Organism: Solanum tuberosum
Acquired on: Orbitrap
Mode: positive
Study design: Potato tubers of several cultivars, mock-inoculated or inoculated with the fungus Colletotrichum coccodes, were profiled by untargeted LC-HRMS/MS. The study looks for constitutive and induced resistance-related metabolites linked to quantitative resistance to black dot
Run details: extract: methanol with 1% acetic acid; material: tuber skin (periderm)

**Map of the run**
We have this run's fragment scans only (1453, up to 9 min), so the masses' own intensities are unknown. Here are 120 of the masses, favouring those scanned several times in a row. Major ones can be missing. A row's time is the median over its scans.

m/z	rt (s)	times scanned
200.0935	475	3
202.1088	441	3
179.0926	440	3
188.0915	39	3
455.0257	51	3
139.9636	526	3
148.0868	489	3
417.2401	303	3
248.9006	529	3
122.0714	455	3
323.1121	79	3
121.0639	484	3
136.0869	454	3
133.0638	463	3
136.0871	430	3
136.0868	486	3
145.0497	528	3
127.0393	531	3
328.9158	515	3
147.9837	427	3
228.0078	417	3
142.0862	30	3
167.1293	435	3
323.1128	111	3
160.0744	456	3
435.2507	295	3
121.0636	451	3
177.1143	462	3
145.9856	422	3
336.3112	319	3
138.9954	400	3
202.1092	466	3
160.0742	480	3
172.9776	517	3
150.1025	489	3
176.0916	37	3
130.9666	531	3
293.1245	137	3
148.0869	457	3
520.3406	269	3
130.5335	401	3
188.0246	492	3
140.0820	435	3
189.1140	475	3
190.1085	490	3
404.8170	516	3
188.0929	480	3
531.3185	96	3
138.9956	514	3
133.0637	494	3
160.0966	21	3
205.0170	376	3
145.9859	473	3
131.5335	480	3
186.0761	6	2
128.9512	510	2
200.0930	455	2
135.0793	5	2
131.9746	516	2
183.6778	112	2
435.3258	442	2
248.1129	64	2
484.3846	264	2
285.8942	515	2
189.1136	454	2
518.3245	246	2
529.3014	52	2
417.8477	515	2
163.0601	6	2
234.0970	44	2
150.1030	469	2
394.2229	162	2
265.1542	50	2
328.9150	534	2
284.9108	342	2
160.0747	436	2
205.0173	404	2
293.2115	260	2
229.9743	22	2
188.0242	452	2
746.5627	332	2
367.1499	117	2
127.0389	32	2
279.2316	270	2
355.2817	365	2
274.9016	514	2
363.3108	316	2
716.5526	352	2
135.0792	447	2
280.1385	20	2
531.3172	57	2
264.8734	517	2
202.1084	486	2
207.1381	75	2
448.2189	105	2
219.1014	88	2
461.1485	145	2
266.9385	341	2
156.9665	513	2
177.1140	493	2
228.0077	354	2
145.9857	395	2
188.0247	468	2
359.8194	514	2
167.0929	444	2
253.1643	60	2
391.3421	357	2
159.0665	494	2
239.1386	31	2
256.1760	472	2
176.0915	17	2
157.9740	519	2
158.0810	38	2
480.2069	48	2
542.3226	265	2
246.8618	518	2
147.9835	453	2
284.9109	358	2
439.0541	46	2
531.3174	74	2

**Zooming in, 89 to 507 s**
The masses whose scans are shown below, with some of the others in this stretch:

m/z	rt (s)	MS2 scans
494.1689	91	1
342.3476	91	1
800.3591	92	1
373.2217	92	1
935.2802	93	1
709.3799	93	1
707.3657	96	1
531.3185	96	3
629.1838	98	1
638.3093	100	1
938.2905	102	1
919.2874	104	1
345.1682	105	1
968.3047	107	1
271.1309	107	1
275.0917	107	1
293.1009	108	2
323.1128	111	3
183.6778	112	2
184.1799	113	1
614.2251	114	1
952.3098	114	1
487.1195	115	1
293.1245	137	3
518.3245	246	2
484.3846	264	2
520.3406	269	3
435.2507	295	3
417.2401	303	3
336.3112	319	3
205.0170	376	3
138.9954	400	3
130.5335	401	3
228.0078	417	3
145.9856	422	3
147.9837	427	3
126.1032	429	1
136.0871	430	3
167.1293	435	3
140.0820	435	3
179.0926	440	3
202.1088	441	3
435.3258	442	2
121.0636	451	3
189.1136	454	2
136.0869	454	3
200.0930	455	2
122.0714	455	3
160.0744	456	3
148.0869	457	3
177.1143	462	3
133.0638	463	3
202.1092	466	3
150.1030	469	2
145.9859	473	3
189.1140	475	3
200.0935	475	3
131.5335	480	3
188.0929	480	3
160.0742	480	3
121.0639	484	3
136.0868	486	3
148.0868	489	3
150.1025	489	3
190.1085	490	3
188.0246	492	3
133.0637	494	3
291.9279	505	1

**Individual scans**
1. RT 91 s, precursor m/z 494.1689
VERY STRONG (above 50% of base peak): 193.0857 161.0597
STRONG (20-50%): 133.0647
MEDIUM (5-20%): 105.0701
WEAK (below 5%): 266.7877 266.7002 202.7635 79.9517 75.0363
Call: Likely formula C20H28O11S ([M+NH4]+, ion C20H32NO11S+). Another ion of the same compound would help confirm this. Estimated probability 0.77.
Peak formulas, by exact mass: m/z 105.0701 C8H9+; m/z 133.0647 C9H9O+; m/z 161.0597 C10H9O2+; m/z 193.0857 C11H13O3+

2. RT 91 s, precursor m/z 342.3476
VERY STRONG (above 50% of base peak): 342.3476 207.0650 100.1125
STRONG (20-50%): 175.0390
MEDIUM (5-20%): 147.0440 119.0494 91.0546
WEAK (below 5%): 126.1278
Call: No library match. Formula: undetermined. By mass alone: 100.1125 C6H14N+, 91.0546 C7H7+.

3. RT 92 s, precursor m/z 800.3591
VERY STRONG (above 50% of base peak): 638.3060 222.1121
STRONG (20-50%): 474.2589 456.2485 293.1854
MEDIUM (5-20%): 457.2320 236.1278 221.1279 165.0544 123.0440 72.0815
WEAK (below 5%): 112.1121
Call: Likely formula C40H53N3O14 ([M+H]+, ion C40H54N3O14+). Estimated probability 0.86. Likely class: Phenols.
Peak formulas, by exact mass: m/z 72.0815 C4H10N+; m/z 123.0440 C7H7O2+; m/z 165.0544 C9H9O3+; m/z 221.1279 C12H17N2O2+; m/z 222.1121 C12H16NO3+; m/z 236.1278 C13H18NO3+; m/z 293.1854 C16H25N2O3+; m/z 456.2485 C25H34N3O5+; m/z 457.2320 C25H33N2O6+; m/z 474.2589 C25H36N3O6+; m/z 638.3060 C34H44N3O9+ (loss of C6H10O5)

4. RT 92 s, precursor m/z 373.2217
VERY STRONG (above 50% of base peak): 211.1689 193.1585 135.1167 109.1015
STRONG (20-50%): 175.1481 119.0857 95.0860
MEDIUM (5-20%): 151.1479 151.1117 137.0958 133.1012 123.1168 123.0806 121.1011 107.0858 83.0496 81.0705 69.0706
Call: Likely formula C19H32O7 ([M+H]+, ion C19H33O7+). Estimated probability 0.98. Likely class: Fatty Acyls.
Peak formulas, by exact mass: m/z 69.0706 C5H9+; m/z 81.0705 C6H9+; m/z 83.0496 C5H7O+; m/z 95.0860 C7H11+; m/z 107.0858 C8H11+; m/z 109.1015 C8H13+; m/z 119.0857 C9H11+; m/z 121.1011 C9H13+; m/z 123.0806 C8H11O+; m/z 123.1168 C9H15+; m/z 133.1012 C10H13+; m/z 135.1167 C10H15+; m/z 137.0958 C9H13O+; m/z 151.1117 C10H15O+; m/z 151.1479 C11H19+; m/z 175.1481 C13H19+ (loss of C6H14O7); m/z 193.1585 C13H21O+ (loss of C6H12O6); m/z 211.1689 C13H23O2+ (loss of C6H10O5)
Structure candidates for C19H32O7 [M+H]+, most likely first: CC1=CC(=O)CC(C)(C)C1CCC(C)OC1OC(CO)C(O)C(O)C1O 0.12; not listed 0.88

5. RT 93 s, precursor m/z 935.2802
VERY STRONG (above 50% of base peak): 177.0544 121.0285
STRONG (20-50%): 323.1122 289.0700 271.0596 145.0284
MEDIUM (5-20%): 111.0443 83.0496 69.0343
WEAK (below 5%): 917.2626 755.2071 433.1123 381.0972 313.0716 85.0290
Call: Likely formula C43H50O23 ([M+H]+, ion C43H51O23+). Estimated probability 0.87.
Peak formulas, by exact mass: m/z 69.0343 C4H5O+; m/z 83.0496 C5H7O+; m/z 111.0443 C6H7O2+; m/z 121.0285 C7H5O2+; m/z 145.0284 C9H5O2+; m/z 177.0544 C10H9O3+; m/z 271.0596 C15H11O5+; m/z 289.0700 C15H13O6+; m/z 313.0716 C17H13O6+; m/z 323.1122 C16H19O7+
Structure candidates for C43H50O23 [M+H]+, most likely first: COc1cc(C=CC(=O)OC2C(C)OC(OCC3OC(OC4=C(c5ccc(O)c(O)c5)OC5=CC(O)C=C(OC6OC(CO)C(O)C(O)C6O)C5=C4)C(O)C(O)C3O)C(O)C2O)ccc1O (in silico) 0.16; not listed 0.84

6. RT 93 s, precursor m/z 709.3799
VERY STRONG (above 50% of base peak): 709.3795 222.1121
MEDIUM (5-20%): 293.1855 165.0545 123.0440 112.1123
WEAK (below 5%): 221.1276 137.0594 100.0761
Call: Tentative composition C38H53N4O9+. Estimated probability 0.79.
Peak formulas, by exact mass: m/z 112.1123 C7H14N+; m/z 123.0440 C7H7O2+; m/z 137.0594 C8H9O2+; m/z 165.0545 C9H9O3+; m/z 221.1276 C12H17N2O2+; m/z 222.1121 C12H16NO3+; m/z 293.1855 C16H25N2O3+; m/z 709.3795 C38H53N4O9+ (precursor)

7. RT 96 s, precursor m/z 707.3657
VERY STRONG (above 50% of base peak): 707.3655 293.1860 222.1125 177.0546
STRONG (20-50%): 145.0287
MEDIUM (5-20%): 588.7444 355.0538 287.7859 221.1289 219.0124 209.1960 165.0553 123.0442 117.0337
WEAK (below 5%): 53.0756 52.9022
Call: Likely formula C38H50N4O9 ([M+H]+, ion C38H51N4O9+). Estimated probability 0.98.
Peak formulas, by exact mass: m/z 117.0337 C8H5O+; m/z 123.0442 C7H7O2+; m/z 145.0287 C9H5O2+; m/z 165.0553 C9H9O3+; m/z 177.0546 C10H9O3+; m/z 221.1289 C12H17N2O2+; m/z 222.1125 C12H16NO3+; m/z 293.1860 C16H25N2O3+; m/z 707.3655 C38H51N4O9+ (precursor)
Structure candidates for C38H50N4O9 [M+H]+, most likely first: COc1cc(C=CC(=O)N(CCCCNCCCNC(=O)CCc2ccc(O)c(O)c2)CCCNC(=O)CCc2ccc(O)c(O)c2)ccc1O (in silico) 0.08; COc1cc(C=CC(=O)NCCCN(CCCCNCCCNC(=O)CCc2ccc(O)c(O)c2)C(=O)CCc2ccc(O)c(O)c2)ccc1O (in silico) 0.05; not listed 0.87

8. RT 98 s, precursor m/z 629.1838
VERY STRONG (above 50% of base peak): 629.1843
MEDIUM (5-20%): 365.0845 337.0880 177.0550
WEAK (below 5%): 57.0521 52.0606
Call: Composition C29H34NaO14+; not identified further. Estimated probability 0.95.
Peak formulas, by exact mass: m/z 177.0550 C10H9O3+; m/z 365.0845 C15H18NaO9+; m/z 629.1843 C29H34NaO14+ (precursor)

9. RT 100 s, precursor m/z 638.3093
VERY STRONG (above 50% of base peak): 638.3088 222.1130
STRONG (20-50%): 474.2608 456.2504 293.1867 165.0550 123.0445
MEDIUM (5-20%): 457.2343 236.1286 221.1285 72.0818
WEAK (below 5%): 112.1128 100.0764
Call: [M+H]+ of C34H43N3O9; best candidate, uncertain: O=C(CCc1ccc(O)c(O)c1)NCCCCN(CCCNC(=O)CCc1ccc(O)c(O)c1)C(=O)CCc1ccc(O)c(O)c1. Estimated probability 0.56. Likely class: Phenols.
Peak formulas, by exact mass: m/z 72.0818 C4H10N+; m/z 112.1128 C7H14N+; m/z 123.0445 C7H7O2+; m/z 165.0550 C9H9O3+; m/z 221.1285 C12H17N2O2+; m/z 222.1130 C12H16NO3+; m/z 236.1286 C13H18NO3+; m/z 293.1867 C16H25N2O3+; m/z 456.2504 C25H34N3O5+ (loss of C9H10O4); m/z 457.2343 C25H33N2O6+ (loss of C9H11NO3); m/z 474.2608 C25H36N3O6+ (loss of C9H8O3); m/z 638.3088 C34H44N3O9+ (precursor)
Structure candidates for C34H43N3O9 [M+H]+, most likely first: O=C(CCc1ccc(O)c(O)c1)NCCCCN(CCCNC(=O)CCc1ccc(O)c(O)c1)C(=O)CCc1ccc(O)c(O)c1 0.56; O=C(CCc1ccc(O)c(O)c1)NCCCNCCCCN(C(=O)CCc1ccc(O)c(O)c1)C(=O)CCc1ccc(O)c(O)c1 (in silico) 0.03; not listed 0.41

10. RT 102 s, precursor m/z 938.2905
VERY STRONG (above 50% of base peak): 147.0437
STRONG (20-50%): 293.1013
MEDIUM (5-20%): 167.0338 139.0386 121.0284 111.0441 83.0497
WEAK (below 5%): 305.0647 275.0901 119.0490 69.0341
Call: Tentative composition C42H52NO23+. Estimated probability 0.63.
Peak formulas, by exact mass: m/z 69.0341 C4H5O+; m/z 83.0497 C5H7O+; m/z 111.0441 C6H7O2+; m/z 119.0490 C8H7O+; m/z 121.0284 C7H5O2+; m/z 139.0386 C7H7O3+; m/z 147.0437 C9H7O2+; m/z 167.0338 C8H7O4+; m/z 293.1013 C15H17O6+
Structure candidates for C42H48O23 [M+NH4]+, most likely first: CC1OC(OCC2OC(OC3=Cc4c(cc(O)cc4OC4OC(CO)C(O)C(O)C4O)OC3c3cc(O)c(O)c(O)c3)C(O)C(O)C2O)C(O)C(O)C1OC(=O)C=Cc1ccc(O)cc1 0.15; CC1OC(OCC2OC(OC3=Cc4c(cc(O)cc4OC4OC(CO)C(O)C(O)C4O)OC3c3cc(O)c(O)c(O)c3)C(O)C(O)C2O)C(O)C(OC(=O)C=Cc2ccc(O)cc2)C1O 0.06; CC1OC(OCC2OC(OC3=Cc4c(cc(O)cc4OC4OC(COC(=O)C=Cc5ccc(O)cc5)C(O)C(O)C4O)OC3c3cc(O)c(O)c(O)c3)C(O)C(O)C2O)C(O)C(O)C1O 0.04; not listed 0.75

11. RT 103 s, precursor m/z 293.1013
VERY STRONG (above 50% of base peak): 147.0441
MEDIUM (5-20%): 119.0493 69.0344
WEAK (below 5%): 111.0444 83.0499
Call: Composition C15H17O6+; not identified further. Estimated probability 0.99. Likely class: Cinnamic acids and derivatives.
Peak formulas, by exact mass: m/z 69.0344 C4H5O+; m/z 83.0499 C5H7O+; m/z 111.0444 C6H7O2+ (loss of C9H10O4); m/z 119.0493 C8H7O+ (loss of C7H10O5); m/z 147.0441 C9H7O2+ (loss of C6H10O4)

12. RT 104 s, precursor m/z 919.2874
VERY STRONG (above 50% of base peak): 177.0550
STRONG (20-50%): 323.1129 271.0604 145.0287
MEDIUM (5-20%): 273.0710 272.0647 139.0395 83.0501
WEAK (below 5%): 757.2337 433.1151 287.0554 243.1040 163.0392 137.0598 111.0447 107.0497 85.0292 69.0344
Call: Likely formula C43H50O22 ([M+H]+, ion C43H51O22+). Estimated probability 0.77.
Peak formulas, by exact mass: m/z 69.0344 C4H5O+; m/z 83.0501 C5H7O+; m/z 111.0447 C6H7O2+; m/z 139.0395 C7H7O3+; m/z 145.0287 C9H5O2+; m/z 163.0392 C9H7O3+; m/z 177.0550 C10H9O3+; m/z 271.0604 C15H11O5+; m/z 323.1129 C16H19O7+; m/z 757.2337 C37H41O17+ (loss of C6H10O5)
Structure candidates for C43H50O22 [M+H]+, most likely first: COc1cc(C=CC(=O)OC2C(C)OC(OCC3OC(OC4=C(c5ccc(O)cc5)OC5=CC(O)C=C(OC6OC(CO)C(O)C(O)C6O)C5=C4)C(O)C(O)C3O)C(O)C2O)ccc1O (in silico) 0.14; not listed 0.86

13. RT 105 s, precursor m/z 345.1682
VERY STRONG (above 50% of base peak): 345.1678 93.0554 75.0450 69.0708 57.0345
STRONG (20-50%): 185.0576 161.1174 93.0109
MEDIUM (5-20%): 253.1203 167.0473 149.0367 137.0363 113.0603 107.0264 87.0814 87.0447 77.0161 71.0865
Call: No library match. Formula: undetermined. By mass alone: 161.1174 C8H17O3+, 113.0603 C6H9O2+, 93.0554 C3H9O3+, 87.0814 C5H11O+, 87.0447 C4H7O2+.

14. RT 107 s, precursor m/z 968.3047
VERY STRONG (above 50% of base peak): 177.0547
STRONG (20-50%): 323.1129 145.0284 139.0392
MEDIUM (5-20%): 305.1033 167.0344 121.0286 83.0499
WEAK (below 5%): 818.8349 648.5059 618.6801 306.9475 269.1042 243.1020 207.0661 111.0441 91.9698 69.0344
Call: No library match. Formula: undetermined. By mass alone: 139.0392 C7H7O3+, 83.0499 C5H7O+.

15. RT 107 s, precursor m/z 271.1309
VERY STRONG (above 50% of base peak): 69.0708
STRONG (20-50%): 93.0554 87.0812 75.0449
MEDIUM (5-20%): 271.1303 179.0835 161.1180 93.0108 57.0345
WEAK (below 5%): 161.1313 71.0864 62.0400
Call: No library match. Candidate ion formulas, none certain: C10H24O6P+, score 0.32. By mass alone: 161.1180 C8H17O3+, 93.0554 C3H9O3+, 87.0812 C5H11O+, 75.0449 C3H7O2+, 69.0708 C5H9+.

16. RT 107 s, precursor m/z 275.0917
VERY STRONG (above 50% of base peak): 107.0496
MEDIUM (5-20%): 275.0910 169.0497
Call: Likely phloretin, O=C(CCc1ccc(O)cc1)c1c(O)cc(O)cc1O or a close isomer (C15H14O5, [M+H]+). Estimated probability 0.73. Likely class: Linear 1,3-diarylpropanoids.
Peak formulas, by exact mass: m/z 107.0496 C7H7O+ (loss of C8H8O4); m/z 169.0497 C8H9O4+ (loss of C7H6O); m/z 275.0910 C15H15O5+ (precursor)
Structure candidates for C15H14O5 [M+H]+, most likely first: phloretin, O=C(CCc1ccc(O)cc1)c1c(O)cc(O)cc1O 0.42; not listed 0.58

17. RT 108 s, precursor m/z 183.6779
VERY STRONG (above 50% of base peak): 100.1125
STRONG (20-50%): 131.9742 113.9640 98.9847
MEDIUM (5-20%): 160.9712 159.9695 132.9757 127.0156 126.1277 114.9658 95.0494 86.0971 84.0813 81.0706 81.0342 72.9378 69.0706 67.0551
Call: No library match. Formula: undetermined.

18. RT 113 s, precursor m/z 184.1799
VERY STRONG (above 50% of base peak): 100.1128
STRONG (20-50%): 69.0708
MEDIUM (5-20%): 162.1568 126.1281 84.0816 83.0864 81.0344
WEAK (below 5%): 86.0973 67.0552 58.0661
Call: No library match. Candidate ion formulas, none certain: C10H22N3+, score 0.25. By mass alone: 126.1281 C8H16N+, 100.1128 C6H14N+, 84.0816 C5H10N+, 83.0864 C6H11+.

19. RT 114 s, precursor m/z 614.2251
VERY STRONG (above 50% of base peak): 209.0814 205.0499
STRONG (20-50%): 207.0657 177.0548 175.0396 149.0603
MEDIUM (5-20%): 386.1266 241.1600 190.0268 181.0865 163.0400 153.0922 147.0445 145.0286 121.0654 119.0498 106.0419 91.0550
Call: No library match. Formula: undetermined. By mass alone: 121.0654 C8H9O+, 91.0550 C7H7+.

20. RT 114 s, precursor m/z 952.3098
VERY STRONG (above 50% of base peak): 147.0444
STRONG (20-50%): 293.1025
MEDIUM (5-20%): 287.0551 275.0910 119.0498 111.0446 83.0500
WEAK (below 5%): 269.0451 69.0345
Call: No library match. Formula: undetermined. By mass alone: 111.0446 C6H7O2+, 83.0500 C5H7O+.

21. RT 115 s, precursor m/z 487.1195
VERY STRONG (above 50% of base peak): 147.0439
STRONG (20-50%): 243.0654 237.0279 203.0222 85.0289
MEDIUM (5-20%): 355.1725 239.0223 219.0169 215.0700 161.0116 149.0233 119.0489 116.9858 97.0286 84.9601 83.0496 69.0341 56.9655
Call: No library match. Candidate ion formulas, none certain: C19H23N2O13+, score 0.50. By mass alone: 97.0286 C5H5O2+, 85.0289 C4H5O2+, 83.0496 C5H7O+, 69.0341 C4H5O+.

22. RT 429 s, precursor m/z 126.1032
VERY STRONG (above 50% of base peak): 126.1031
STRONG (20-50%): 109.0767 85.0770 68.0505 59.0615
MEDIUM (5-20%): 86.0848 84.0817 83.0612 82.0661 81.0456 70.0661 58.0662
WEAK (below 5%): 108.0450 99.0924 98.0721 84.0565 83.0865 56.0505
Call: Tentative composition C6H12N3+. This scan alone may not settle the call. Estimated probability 0.75.
Peak formulas, by exact mass: m/z 56.0505 C3H6N+ (loss of C3H6N2); m/z 68.0505 C4H6N+ (loss of C2H6N2); m/z 70.0661 C4H8N+ (loss of C2H4N2); m/z 81.0456 C4H5N2+ (loss of C2H7N); m/z 82.0661 C5H8N+ (loss of CH4N2); m/z 83.0612 C4H7N2+ (loss of C2H5N); m/z 84.0565 C3H6N3+ (loss of C3H6); m/z 84.0817 C5H10N+ (loss of CH2N2); m/z 85.0770 C4H9N2+ (loss of C2H3N); m/z 98.0721 C4H8N3+ (loss of C2H4); m/z 99.0924 C5H11N2+ (loss of HCN); m/z 109.0767 C6H9N2+ (loss of NH3); m/z 126.1031 C6H12N3+ (precursor)

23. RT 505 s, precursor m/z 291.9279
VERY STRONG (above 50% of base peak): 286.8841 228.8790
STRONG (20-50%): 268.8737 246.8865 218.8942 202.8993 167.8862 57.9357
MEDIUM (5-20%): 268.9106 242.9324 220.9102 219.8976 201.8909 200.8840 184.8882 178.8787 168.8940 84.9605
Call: Likely inorganic or metal-containing ion. Estimated probability 0.65.

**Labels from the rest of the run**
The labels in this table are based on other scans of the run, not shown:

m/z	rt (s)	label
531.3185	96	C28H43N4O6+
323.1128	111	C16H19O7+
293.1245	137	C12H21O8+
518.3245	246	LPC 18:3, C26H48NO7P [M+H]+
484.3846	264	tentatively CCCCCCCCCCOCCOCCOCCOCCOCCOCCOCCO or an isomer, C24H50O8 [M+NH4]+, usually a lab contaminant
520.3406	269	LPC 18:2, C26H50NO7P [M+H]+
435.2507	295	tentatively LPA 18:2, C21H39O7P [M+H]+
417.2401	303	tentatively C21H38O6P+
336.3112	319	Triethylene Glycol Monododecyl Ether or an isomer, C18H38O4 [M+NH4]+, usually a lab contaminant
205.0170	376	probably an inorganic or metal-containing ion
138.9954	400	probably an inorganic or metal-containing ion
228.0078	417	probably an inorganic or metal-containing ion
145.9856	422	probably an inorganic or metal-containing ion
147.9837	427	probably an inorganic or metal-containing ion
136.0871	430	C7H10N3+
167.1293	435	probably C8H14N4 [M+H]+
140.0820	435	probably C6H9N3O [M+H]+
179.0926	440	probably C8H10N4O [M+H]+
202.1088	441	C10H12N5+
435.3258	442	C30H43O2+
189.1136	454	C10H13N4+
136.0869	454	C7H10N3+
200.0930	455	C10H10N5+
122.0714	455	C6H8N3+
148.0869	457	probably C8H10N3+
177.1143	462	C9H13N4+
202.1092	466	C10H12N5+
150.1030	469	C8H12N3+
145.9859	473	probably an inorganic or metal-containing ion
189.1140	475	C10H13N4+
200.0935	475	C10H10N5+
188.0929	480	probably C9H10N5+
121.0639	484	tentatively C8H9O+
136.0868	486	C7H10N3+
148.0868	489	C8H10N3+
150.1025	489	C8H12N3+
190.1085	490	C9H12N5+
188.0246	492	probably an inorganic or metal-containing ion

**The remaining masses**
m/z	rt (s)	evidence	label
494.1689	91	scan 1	probably C20H28O11S [M+NH4]+
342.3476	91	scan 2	unassigned
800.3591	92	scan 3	probably C40H53N3O14 [M+H]+
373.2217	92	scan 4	probably C19H32O7 [M+H]+
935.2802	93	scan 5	probably C43H50O23 [M+H]+
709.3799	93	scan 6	tentatively C38H53N4O9+
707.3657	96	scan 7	probably C38H50N4O9 [M+H]+
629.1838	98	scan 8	C29H34NaO14+
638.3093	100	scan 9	tentatively O=C(CCc1ccc(O)c(O)c1)NCCCCN(CCCNC(=O)CCc1ccc(O)c(O)c1)C(=O)CCc1ccc(O)c(O)c1, C34H43N3O9 [M+H]+
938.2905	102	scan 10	tentatively C42H52NO23+
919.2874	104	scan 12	probably C43H50O22 [M+H]+
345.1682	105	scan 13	unassigned
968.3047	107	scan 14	unassigned
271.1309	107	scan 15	unassigned
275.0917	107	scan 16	likely phloretin or an isomer, C15H14O5 [M+H]+
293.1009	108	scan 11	C15H17O6+
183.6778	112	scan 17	unassigned
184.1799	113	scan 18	unassigned
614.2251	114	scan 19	unassigned
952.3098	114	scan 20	unassigned
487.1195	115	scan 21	unassigned
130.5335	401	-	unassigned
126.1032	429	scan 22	tentatively C6H12N3+
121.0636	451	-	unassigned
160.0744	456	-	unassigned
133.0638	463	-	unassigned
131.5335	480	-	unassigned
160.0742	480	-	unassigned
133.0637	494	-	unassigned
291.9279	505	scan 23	probably an inorganic or metal-containing ion